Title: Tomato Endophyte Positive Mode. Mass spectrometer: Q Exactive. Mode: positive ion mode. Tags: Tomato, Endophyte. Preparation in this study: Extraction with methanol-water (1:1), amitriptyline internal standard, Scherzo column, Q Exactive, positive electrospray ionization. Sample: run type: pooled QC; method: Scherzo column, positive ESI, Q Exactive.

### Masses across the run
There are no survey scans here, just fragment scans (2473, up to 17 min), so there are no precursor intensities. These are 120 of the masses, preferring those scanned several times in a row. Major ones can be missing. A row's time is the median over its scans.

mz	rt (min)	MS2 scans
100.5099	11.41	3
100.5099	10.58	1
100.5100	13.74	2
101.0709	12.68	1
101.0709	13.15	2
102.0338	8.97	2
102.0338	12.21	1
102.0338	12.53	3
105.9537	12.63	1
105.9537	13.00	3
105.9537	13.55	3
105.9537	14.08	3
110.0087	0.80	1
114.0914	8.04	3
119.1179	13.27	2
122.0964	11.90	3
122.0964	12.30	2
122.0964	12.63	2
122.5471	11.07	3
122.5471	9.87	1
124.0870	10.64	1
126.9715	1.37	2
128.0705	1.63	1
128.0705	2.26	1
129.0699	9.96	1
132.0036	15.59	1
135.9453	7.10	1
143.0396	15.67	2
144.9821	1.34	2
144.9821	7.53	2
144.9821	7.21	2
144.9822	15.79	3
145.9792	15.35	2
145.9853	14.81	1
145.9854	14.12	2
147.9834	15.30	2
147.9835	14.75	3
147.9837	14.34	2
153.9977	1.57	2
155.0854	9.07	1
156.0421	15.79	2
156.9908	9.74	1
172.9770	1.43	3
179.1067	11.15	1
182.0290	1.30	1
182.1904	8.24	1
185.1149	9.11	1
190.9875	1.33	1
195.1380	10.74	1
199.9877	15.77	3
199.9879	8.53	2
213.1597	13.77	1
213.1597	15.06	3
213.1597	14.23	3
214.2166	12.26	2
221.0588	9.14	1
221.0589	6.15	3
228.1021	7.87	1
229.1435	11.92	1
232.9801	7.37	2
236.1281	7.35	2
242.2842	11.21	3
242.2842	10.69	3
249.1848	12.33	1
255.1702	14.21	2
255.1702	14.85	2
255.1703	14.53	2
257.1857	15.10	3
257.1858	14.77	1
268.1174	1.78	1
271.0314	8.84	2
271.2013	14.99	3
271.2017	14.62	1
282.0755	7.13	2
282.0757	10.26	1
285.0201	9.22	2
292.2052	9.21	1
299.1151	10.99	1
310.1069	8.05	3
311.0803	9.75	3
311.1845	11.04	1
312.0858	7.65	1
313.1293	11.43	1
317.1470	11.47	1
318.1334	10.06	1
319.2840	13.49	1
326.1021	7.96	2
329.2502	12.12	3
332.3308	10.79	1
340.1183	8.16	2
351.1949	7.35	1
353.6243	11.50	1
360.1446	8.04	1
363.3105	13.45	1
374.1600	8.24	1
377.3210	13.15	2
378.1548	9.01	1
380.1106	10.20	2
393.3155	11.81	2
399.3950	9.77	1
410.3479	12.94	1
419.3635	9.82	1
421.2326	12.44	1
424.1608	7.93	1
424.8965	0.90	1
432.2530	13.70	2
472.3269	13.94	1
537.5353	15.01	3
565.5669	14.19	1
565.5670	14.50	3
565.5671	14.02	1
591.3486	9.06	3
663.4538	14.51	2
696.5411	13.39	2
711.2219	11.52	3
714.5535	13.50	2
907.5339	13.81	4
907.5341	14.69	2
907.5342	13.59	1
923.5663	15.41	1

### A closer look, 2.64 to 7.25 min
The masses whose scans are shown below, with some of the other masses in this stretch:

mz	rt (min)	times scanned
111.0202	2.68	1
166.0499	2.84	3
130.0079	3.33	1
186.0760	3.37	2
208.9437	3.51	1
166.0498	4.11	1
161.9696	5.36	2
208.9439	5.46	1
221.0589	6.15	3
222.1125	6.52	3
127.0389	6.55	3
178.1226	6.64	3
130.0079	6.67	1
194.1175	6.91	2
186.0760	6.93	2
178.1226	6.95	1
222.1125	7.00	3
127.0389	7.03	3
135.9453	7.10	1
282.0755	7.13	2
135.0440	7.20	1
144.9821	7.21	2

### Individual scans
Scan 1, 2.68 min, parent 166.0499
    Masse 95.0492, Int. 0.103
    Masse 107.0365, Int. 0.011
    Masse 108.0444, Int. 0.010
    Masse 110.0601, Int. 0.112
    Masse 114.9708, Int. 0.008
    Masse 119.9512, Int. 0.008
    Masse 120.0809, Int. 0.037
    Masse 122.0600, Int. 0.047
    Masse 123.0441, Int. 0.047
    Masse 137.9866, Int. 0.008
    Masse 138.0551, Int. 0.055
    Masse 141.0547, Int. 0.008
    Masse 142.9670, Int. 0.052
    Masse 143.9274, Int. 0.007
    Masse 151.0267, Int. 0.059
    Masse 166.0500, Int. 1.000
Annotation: Likely formula C8H7NO3 ([M+H]+, ion C8H8NO3+). (p = 0.86).
Chance of each structure for C8H7NO3 [M+H]+: 0.45 Coixol, COc1ccc2nc(O)oc2c1; 0.11 5-methoxy-3H-1,3-benzoxazol-2-one, COc1ccc2oc(=O)[nH]c2c1; 0.44 something else
Peak assignments: m/z 95.0492 C6H7O+ (C2HNO2 lost); m/z 108.0444 C6H6NO+ (C2H2O2 lost); m/z 110.0601 C6H8NO+ (C2O2 lost); m/z 122.0600 C7H8NO+ (CO2 lost); m/z 123.0441 C7H7O2+ (HNCO lost); m/z 138.0551 C7H8NO2+ (CO lost); m/z 151.0267 C7H5NO3+•; m/z 166.0500 precursor

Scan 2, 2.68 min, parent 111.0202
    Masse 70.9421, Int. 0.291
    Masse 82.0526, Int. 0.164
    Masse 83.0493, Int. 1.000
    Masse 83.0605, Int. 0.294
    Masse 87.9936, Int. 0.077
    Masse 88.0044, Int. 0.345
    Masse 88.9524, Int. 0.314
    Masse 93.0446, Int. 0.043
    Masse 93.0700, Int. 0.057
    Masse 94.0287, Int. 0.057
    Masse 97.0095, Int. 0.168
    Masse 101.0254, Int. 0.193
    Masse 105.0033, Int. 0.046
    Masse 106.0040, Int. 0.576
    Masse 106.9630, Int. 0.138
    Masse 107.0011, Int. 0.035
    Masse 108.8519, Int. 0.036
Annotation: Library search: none. No formula scored well.

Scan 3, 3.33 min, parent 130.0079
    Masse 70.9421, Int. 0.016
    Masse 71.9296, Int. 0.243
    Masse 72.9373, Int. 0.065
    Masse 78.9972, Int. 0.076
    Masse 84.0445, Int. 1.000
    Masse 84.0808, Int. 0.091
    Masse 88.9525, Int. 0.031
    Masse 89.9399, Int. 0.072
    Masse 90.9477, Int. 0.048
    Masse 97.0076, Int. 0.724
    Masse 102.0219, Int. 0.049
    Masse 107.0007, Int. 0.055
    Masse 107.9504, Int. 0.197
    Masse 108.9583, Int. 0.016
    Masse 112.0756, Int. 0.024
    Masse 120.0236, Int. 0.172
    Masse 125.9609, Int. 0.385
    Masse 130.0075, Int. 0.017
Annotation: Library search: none. No formula scored well.

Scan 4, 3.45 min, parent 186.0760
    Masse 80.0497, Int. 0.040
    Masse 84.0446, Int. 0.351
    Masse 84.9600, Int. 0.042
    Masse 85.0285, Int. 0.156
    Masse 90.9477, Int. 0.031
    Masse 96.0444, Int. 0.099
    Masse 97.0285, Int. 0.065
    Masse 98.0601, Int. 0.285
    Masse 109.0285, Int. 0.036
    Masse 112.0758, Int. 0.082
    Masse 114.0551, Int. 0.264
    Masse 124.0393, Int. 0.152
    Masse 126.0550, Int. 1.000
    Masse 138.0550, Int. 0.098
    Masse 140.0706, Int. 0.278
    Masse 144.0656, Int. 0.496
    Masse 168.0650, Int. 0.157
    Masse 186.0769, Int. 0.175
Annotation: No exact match. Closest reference: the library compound, CC(=O)OCC(NC(C)C(=O)O)C(=O)O ([M+H]+ 220.0816), shifted by -34.0055 (-H2O2). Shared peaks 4, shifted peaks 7. Formula C8H11NO4, [M+H]+. The scaffold is a hypothesis.
Peak assignments: m/z 80.0497 C5H6N+; m/z 84.0446 C4H6NO+; m/z 97.0285 C5H5O2+ (C3H7NO2 lost); m/z 98.0601 C5H8NO+ (C3H4O3 lost); m/z 114.0551 C5H8NO2+ (C3H4O2 lost); m/z 126.0550 C6H8NO2+ (C2H4O2 lost); m/z 140.0706 C7H10NO2+ (CH2O2 lost); m/z 144.0656 C6H10NO3+ (C2H2O lost); m/z 168.0650 C8H10NO3+ (H2O lost); m/z 186.0769 precursor

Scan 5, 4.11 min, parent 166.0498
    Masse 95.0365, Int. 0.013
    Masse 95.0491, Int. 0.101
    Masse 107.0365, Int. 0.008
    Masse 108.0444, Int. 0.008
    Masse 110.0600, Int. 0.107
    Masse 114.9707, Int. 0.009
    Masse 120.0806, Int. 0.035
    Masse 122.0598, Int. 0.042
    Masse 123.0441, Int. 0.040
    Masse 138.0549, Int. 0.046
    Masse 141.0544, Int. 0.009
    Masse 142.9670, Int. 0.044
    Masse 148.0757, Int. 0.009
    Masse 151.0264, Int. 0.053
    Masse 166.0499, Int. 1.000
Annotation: Likely formula C8H7NO3 ([M+H]+, ion C8H8NO3+). (p = 0.87).
Chance of each structure for C8H7NO3 [M+H]+: 0.45 Coixol, COc1ccc2nc(O)oc2c1; 0.11 5-methoxy-3H-1,3-benzoxazol-2-one, COc1ccc2oc(=O)[nH]c2c1; 0.44 something else
Peak assignments: m/z 95.0365 C5H5NO+•; m/z 95.0491 C6H7O+ (C2HNO2 lost); m/z 108.0444 C6H6NO+ (C2H2O2 lost); m/z 110.0600 C6H8NO+ (C2O2 lost); m/z 122.0598 C7H8NO+ (CO2 lost); m/z 123.0441 C7H7O2+ (HNCO lost); m/z 138.0549 C7H8NO2+ (CO lost); m/z 151.0264 C7H5NO3+•; m/z 166.0499 precursor

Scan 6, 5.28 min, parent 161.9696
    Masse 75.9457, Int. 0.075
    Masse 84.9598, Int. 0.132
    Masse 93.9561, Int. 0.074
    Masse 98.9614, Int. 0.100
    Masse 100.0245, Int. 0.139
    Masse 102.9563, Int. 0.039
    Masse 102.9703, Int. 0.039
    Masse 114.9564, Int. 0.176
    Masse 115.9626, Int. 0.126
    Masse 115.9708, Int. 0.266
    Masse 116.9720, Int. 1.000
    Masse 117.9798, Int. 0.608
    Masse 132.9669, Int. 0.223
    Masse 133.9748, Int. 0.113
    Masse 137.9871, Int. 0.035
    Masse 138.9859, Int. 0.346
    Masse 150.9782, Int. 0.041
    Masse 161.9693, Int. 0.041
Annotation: Reads as inorganic or metal-containing ion. (p = 0.80)

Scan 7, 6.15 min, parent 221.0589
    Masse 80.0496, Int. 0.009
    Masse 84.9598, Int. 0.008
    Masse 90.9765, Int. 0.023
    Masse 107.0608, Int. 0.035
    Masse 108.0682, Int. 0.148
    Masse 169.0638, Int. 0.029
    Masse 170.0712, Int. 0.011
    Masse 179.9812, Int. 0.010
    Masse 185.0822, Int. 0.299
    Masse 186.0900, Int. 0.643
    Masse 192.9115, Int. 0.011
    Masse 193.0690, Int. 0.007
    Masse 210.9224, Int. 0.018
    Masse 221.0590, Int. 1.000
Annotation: Likely formula C10H9ClN4 ([M+H]+, ion C10H10ClN4+). (p = 0.76).
Chance of each structure for C10H9ClN4 [M+H]+: 0.22 4-N-(6-chloropyridazin-3-yl)benzene-1,4-diamine, Nc1ccc(Nc2ccc(Cl)nn2)cc1; 0.03 Nc1ccc(Nc2nccc(Cl)n2)cc1 (in silico); 0.75 something else
Peak assignments: m/z 107.0608 C6H7N2+; m/z 108.0682 C6H8N2+•; m/z 185.0822 C10H9N4+ (HCl lost); m/z 186.0900 C10H10N4+•; m/z 221.0590 precursor

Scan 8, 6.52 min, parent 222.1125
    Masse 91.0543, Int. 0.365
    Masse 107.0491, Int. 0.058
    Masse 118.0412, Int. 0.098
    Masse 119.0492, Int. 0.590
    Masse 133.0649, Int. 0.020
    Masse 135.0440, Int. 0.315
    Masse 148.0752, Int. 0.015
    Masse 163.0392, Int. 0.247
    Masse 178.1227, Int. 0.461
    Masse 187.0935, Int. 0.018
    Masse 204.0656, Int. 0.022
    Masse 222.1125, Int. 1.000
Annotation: Ion formula C12H16NO3+; adduct and structure open. (p = 1.00).
Peak assignments: m/z 91.0543 C7H7+; m/z 107.0491 C7H7O+; m/z 118.0412 C8H6O+•; m/z 119.0492 C8H7O+; m/z 135.0440 C8H7O2+ (C4H9NO lost); m/z 163.0392 C9H7O3+ (C3H9N lost); m/z 178.1227 C11H16NO+ (CO2 lost); m/z 222.1125 precursor

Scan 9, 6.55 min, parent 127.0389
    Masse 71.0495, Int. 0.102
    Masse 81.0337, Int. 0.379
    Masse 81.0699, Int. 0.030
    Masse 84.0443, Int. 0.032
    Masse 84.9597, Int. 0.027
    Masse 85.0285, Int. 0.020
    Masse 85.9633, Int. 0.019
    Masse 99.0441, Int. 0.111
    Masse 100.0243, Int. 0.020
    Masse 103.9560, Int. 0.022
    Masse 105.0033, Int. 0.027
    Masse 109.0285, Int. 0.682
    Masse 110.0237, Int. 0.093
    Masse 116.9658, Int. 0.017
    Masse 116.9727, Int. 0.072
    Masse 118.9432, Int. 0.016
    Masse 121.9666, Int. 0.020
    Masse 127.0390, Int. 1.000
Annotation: Ion formula C6H7O3+; adduct and structure open. (p = 1.00).
Peak assignments: m/z 71.0495 C4H7O+ (C2O2 lost); m/z 81.0337 C5H5O+ (CH2O2 lost); m/z 99.0441 C5H7O2+ (CO lost); m/z 109.0285 C6H5O2+ (H2O lost); m/z 127.0390 precursor

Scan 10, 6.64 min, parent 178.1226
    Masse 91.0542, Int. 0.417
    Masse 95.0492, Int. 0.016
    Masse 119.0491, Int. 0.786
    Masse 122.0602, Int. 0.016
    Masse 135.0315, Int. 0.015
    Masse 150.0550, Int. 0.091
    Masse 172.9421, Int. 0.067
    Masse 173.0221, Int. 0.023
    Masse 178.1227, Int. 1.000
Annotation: Ion formula C11H16NO+; adduct and structure open. (p = 1.00).
Chance of each structure for C11H16NO [M]+: 0.12 [(E)-2-(4-hydroxyphenyl)ethenyl]-trimethylazanium, C[N+](C)(C)C=Cc1ccc(O)cc1; 0.10 trimethyl(phenacyl)azanium, C[N+](C)(C)CC(=O)c1ccccc1; 0.06 trimethyl-(4-methylbenzoyl)azanium, Cc1ccc(C(=O)[N+](C)(C)C)cc1; 0.05 (2-formylphenyl)methyl-trimethylazanium, C[N+](C)(C)Cc1ccccc1C=O; 0.67 something else
Peak assignments: m/z 91.0542 C7H7+ (C4H9NO lost); m/z 119.0491 C8H7O+ (C3H9N lost); m/z 178.1227 precursor

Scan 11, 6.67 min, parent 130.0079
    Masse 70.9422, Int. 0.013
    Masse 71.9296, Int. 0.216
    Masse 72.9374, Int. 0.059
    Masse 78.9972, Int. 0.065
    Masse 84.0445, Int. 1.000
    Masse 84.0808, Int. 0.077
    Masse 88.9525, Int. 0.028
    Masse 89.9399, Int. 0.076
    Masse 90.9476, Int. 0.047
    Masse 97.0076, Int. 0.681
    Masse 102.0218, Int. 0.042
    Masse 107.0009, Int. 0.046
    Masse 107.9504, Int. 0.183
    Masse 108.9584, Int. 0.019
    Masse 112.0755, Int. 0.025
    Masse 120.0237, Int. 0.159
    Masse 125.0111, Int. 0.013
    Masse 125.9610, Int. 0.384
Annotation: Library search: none. No formula scored well.

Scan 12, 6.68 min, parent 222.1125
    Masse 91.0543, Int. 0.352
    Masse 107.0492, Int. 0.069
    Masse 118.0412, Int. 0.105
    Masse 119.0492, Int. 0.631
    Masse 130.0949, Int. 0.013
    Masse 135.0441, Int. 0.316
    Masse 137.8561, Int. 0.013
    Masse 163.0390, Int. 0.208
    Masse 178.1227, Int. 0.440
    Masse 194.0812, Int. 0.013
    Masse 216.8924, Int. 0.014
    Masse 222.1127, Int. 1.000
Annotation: Ion formula C12H16NO3+; adduct and structure open. (p = 1.00).
Peak assignments: m/z 91.0543 C7H7+; m/z 107.0492 C7H7O+; m/z 118.0412 C8H6O+•; m/z 119.0492 C8H7O+; m/z 135.0441 C8H7O2+ (C4H9NO lost); m/z 163.0390 C9H7O3+ (C3H9N lost); m/z 178.1227 C11H16NO+ (CO2 lost); m/z 222.1127 precursor

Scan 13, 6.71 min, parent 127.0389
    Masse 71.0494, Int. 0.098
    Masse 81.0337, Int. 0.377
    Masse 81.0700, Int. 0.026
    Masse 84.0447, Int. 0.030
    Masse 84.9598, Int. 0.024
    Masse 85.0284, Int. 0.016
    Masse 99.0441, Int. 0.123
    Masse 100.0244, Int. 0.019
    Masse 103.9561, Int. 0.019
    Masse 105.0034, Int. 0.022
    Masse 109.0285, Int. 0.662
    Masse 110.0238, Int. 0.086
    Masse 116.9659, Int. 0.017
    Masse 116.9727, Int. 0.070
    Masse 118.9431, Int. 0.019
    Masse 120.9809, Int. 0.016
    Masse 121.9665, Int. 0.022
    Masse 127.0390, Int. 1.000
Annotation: Ion formula C6H7O3+; adduct and structure open. (p = 1.00).
Peak assignments: m/z 71.0494 C4H7O+ (C2O2 lost); m/z 81.0337 C5H5O+ (CH2O2 lost); m/z 99.0441 C5H7O2+ (CO lost); m/z 109.0285 C6H5O2+ (H2O lost); m/z 127.0390 precursor

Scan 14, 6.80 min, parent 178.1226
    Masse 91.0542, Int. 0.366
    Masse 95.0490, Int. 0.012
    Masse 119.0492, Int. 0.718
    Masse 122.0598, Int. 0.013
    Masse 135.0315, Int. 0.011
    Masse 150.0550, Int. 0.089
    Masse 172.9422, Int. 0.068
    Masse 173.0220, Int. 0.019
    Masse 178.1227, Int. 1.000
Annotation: Ion formula C11H16NO+; adduct and structure open. (p = 1.00).
Chance of each structure for C11H16NO [M]+: 0.12 [(E)-2-(4-hydroxyphenyl)ethenyl]-trimethylazanium, C[N+](C)(C)C=Cc1ccc(O)cc1; 0.10 trimethyl(phenacyl)azanium, C[N+](C)(C)CC(=O)c1ccccc1; 0.06 trimethyl-(4-methylbenzoyl)azanium, Cc1ccc(C(=O)[N+](C)(C)C)cc1; 0.05 (2-formylphenyl)methyl-trimethylazanium, C[N+](C)(C)Cc1ccccc1C=O; 0.67 something else
Peak assignments: m/z 91.0542 C7H7+ (C4H9NO lost); m/z 119.0492 C8H7O+ (C3H9N lost); m/z 178.1227 precursor

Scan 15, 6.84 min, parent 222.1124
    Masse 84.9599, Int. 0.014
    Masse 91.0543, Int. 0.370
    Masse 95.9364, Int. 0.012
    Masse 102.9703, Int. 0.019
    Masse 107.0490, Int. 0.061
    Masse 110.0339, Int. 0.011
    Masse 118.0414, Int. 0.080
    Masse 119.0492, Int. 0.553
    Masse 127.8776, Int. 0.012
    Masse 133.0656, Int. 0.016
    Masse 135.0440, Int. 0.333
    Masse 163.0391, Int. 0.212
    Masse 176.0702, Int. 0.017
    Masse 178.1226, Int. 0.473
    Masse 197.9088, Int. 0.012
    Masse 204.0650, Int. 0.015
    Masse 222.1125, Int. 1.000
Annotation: Ion formula C12H16NO3+; adduct and structure open. (p = 1.00).
Peak assignments: m/z 91.0543 C7H7+; m/z 107.0490 C7H7O+; m/z 118.0414 C8H6O+•; m/z 119.0492 C8H7O+; m/z 135.0440 C8H7O2+ (C4H9NO lost); m/z 163.0391 C9H7O3+ (C3H9N lost); m/z 178.1226 C11H16NO+ (CO2 lost); m/z 222.1125 precursor

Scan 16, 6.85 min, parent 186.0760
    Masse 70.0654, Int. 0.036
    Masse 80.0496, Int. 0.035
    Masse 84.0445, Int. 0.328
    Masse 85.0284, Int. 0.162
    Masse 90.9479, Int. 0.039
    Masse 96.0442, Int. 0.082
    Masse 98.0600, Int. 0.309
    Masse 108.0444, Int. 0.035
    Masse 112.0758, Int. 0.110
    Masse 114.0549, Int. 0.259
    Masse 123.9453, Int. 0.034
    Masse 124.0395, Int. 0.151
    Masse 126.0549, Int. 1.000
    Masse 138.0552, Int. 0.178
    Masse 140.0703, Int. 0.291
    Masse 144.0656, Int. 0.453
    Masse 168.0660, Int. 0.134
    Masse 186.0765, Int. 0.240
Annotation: Ion formula C8H12NO4+; adduct and structure open. (p = 1.00).
Peak assignments: m/z 84.0445 C4H6NO+; m/z 85.0284 C4H5O2+; m/z 96.0442 C5H6NO+ (C3H6O3 lost); m/z 98.0600 C5H8NO+ (C3H4O3 lost); m/z 112.0758 C6H10NO+ (C2H2O3 lost); m/z 114.0549 C5H8NO2+ (C3H4O2 lost); m/z 124.0395 C6H6NO2+ (C2H6O2 lost); m/z 126.0549 C6H8NO2+ (C2H4O2 lost); m/z 138.0552 C7H8NO2+ (CH4O2 lost); m/z 140.0703 C7H10NO2+ (CH2O2 lost); m/z 144.0656 C6H10NO3+ (C2H2O lost); m/z 168.0660 C8H10NO3+ (H2O lost); m/z 186.0765 precursor

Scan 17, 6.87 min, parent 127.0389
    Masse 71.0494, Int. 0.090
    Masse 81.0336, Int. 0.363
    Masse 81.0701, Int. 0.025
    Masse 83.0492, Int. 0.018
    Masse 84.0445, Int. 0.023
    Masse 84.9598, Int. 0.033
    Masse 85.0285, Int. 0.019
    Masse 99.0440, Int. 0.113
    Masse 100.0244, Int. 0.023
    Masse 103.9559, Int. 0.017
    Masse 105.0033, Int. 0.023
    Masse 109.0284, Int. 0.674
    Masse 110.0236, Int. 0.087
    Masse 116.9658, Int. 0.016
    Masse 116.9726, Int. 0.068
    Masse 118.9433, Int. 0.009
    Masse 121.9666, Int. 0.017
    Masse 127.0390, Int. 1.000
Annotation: Ion formula C6H7O3+; adduct and structure open. (p = 1.00).
Peak assignments: m/z 71.0494 C4H7O+ (C2O2 lost); m/z 81.0336 C5H5O+ (CH2O2 lost); m/z 99.0440 C5H7O2+ (CO lost); m/z 109.0284 C6H5O2+ (H2O lost); m/z 127.0390 precursor

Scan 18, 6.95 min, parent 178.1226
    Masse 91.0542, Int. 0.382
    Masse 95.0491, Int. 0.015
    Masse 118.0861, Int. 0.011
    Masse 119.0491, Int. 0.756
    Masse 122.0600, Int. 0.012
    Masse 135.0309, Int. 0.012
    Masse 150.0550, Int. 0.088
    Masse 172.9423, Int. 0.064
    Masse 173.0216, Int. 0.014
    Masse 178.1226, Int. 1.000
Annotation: Ion formula C11H16NO+; adduct and structure open. (p = 1.00).
Chance of each structure for C11H16NO [M]+: 0.12 [(E)-2-(4-hydroxyphenyl)ethenyl]-trimethylazanium, C[N+](C)(C)C=Cc1ccc(O)cc1; 0.10 trimethyl(phenacyl)azanium, C[N+](C)(C)CC(=O)c1ccccc1; 0.06 trimethyl-(4-methylbenzoyl)azanium, Cc1ccc(C(=O)[N+](C)(C)C)cc1; 0.05 (2-formylphenyl)methyl-trimethylazanium, C[N+](C)(C)Cc1ccccc1C=O; 0.67 something else
Peak assignments: m/z 91.0542 C7H7+ (C4H9NO lost); m/z 119.0491 C8H7O+ (C3H9N lost); m/z 178.1226 precursor

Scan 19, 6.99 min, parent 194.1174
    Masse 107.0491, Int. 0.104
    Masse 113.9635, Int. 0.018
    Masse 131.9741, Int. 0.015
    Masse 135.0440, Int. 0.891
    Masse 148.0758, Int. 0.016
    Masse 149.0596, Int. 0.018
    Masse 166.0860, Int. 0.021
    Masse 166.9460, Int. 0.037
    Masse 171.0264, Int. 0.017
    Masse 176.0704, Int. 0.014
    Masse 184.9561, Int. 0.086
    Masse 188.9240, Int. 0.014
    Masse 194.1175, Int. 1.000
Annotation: Ion formula C11H16NO2+; adduct and structure open. (p = 0.99).
Peak assignments: m/z 107.0491 C7H7O+ (C4H9NO lost); m/z 135.0440 C8H7O2+ (C3H9N lost); m/z 194.1175 precursor

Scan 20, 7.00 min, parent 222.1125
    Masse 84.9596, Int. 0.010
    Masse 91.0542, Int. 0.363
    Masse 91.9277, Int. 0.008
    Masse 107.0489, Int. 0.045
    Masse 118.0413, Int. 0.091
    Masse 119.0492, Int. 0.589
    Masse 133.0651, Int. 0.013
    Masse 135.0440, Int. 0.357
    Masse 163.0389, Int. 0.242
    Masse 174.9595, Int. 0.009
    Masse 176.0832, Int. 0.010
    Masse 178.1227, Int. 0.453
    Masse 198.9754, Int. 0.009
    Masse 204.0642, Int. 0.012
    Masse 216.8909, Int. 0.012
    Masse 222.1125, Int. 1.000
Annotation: Ion formula C12H16NO3+; adduct and structure open. (p = 1.00).
Peak assignments: m/z 91.0542 C7H7+; m/z 107.0489 C7H7O+; m/z 118.0413 C8H6O+•; m/z 119.0492 C8H7O+; m/z 135.0440 C8H7O2+ (C4H9NO lost); m/z 163.0389 C9H7O3+ (C3H9N lost); m/z 178.1227 C11H16NO+ (CO2 lost); m/z 222.1125 precursor

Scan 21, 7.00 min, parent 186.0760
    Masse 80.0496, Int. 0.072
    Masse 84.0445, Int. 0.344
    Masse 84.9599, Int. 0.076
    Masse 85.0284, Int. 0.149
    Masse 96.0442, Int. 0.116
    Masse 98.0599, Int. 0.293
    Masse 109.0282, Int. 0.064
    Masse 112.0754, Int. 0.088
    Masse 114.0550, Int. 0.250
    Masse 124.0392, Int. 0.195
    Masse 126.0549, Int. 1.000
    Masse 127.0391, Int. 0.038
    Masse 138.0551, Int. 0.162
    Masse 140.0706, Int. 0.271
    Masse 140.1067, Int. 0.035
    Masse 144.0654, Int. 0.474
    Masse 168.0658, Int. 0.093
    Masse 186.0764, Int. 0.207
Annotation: Ion formula C8H12NO4+; adduct and structure open. (p = 1.00).
Peak assignments: m/z 80.0496 C5H6N+; m/z 84.0445 C4H6NO+; m/z 85.0284 C4H5O2+; m/z 96.0442 C5H6NO+ (C3H6O3 lost); m/z 98.0599 C5H8NO+ (C3H4O3 lost); m/z 109.0282 C6H5O2+ (C2H7NO2 lost); m/z 112.0754 C6H10NO+ (C2H2O3 lost); m/z 114.0550 C5H8NO2+ (C3H4O2 lost); m/z 124.0392 C6H6NO2+ (C2H6O2 lost); m/z 126.0549 C6H8NO2+ (C2H4O2 lost); m/z 138.0551 C7H8NO2+ (CH4O2 lost); m/z 140.0706 C7H10NO2+ (CH2O2 lost); m/z 144.0654 C6H10NO3+ (C2H2O lost); m/z 168.0658 C8H10NO3+ (H2O lost); m/z 186.0764 precursor

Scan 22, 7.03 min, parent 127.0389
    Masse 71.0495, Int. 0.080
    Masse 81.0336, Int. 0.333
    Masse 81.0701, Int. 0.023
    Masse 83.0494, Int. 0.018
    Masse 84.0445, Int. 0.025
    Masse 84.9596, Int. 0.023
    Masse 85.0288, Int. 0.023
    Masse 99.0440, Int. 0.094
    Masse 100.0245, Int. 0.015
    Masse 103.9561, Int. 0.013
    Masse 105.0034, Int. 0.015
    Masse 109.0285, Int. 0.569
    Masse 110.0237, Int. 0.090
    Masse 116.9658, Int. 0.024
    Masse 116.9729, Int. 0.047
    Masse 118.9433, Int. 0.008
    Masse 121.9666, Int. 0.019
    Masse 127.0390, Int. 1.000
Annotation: Ion formula C6H7O3+; adduct and structure open. (p = 1.00).
Peak assignments: m/z 71.0495 C4H7O+ (C2O2 lost); m/z 81.0336 C5H5O+ (CH2O2 lost); m/z 85.0288 C4H5O2+ (C2H2O lost); m/z 99.0440 C5H7O2+ (CO lost); m/z 109.0285 C6H5O2+ (H2O lost); m/z 127.0390 precursor

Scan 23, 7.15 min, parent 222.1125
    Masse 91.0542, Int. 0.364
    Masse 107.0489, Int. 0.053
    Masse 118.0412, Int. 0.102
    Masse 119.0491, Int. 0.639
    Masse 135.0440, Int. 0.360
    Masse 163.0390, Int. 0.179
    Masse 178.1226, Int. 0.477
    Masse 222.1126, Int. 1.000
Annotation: Ion formula C12H16NO3+; adduct and structure open. (p = 1.00).
Peak assignments: m/z 91.0542 C7H7+; m/z 107.0489 C7H7O+; m/z 118.0412 C8H6O+•; m/z 119.0491 C8H7O+; m/z 135.0440 C8H7O2+ (C4H9NO lost); m/z 163.0390 C9H7O3+ (C3H9N lost); m/z 178.1226 C11H16NO+ (CO2 lost); m/z 222.1126 precursor

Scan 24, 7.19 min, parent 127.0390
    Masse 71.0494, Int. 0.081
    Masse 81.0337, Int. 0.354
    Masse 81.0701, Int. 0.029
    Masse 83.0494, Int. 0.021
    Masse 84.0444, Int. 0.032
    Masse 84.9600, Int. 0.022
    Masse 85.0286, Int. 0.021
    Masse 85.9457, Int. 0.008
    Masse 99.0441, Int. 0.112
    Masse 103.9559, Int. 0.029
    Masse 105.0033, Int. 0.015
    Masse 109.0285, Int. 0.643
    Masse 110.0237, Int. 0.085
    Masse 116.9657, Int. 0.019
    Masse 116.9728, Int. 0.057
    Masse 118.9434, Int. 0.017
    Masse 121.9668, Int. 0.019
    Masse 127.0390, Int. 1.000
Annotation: Ion formula C6H7O3+; adduct and structure open. (p = 1.00).
Peak assignments: m/z 71.0494 C4H7O+ (C2O2 lost); m/z 81.0337 C5H5O+ (CH2O2 lost); m/z 99.0441 C5H7O2+ (CO lost); m/z 109.0285 C6H5O2+ (H2O lost); m/z 127.0390 precursor

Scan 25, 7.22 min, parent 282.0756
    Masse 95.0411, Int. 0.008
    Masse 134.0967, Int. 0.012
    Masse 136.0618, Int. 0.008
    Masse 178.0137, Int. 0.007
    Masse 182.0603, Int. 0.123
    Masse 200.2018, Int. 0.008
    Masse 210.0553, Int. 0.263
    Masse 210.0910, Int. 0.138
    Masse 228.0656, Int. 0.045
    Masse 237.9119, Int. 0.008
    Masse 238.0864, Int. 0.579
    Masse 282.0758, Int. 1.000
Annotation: Likely formula C16H11NO4 ([M+H]+, ion C16H12NO4+). (p = 0.79).
Peak assignments: m/z 182.0603 C12H8NO+; m/z 210.0553 C13H8NO2+ (C3H4O2 lost); m/z 210.0910 C14H12NO+ (C2O3 lost); m/z 228.0656 C13H10NO3+ (C3H2O lost); m/z 238.0864 C15H12NO2+ (CO2 lost); m/z 282.0758 precursor

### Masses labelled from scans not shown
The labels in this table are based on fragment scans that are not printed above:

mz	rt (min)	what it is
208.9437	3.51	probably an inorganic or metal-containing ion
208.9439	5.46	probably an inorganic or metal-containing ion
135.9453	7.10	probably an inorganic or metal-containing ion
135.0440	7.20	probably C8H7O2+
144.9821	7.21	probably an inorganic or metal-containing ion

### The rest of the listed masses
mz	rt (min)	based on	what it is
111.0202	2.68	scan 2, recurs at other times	unlabelled (perhaps background, or a peak's tail)
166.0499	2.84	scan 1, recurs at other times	probably C8H7NO3 [M+H]+ (perhaps background, or a peak's tail)
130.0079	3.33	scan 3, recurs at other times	unlabelled (perhaps background, or a peak's tail)
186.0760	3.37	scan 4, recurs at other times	probably C8H11NO4 [M+H]+ (perhaps background, or a peak's tail)
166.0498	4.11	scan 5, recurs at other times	probably C8H7NO3 [M+H]+ (perhaps background, or a peak's tail)
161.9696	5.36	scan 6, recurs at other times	probably an inorganic or metal-containing ion (perhaps background, or a peak's tail)
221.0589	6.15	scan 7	probably C10H9ClN4 [M+H]+
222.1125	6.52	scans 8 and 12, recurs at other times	C12H16NO3+ (perhaps background, or a peak's tail)
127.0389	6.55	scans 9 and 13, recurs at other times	C6H7O3+ (perhaps background, or a peak's tail)
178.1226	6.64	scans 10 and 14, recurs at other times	C11H16NO+ (perhaps background, or a peak's tail)
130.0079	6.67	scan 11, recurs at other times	unlabelled (perhaps background, or a peak's tail)
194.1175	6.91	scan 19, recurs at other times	C11H16NO2+ (perhaps background, or a peak's tail)
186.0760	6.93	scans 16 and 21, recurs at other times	C8H12NO4+ (perhaps background, or a peak's tail)
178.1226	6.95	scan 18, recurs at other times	C11H16NO+ (perhaps background, or a peak's tail)
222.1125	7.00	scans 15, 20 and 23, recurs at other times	C12H16NO3+ (perhaps background, or a peak's tail)
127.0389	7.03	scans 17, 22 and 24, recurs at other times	C6H7O3+ (perhaps background, or a peak's tail)
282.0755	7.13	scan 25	probably C16H11NO4 [M+H]+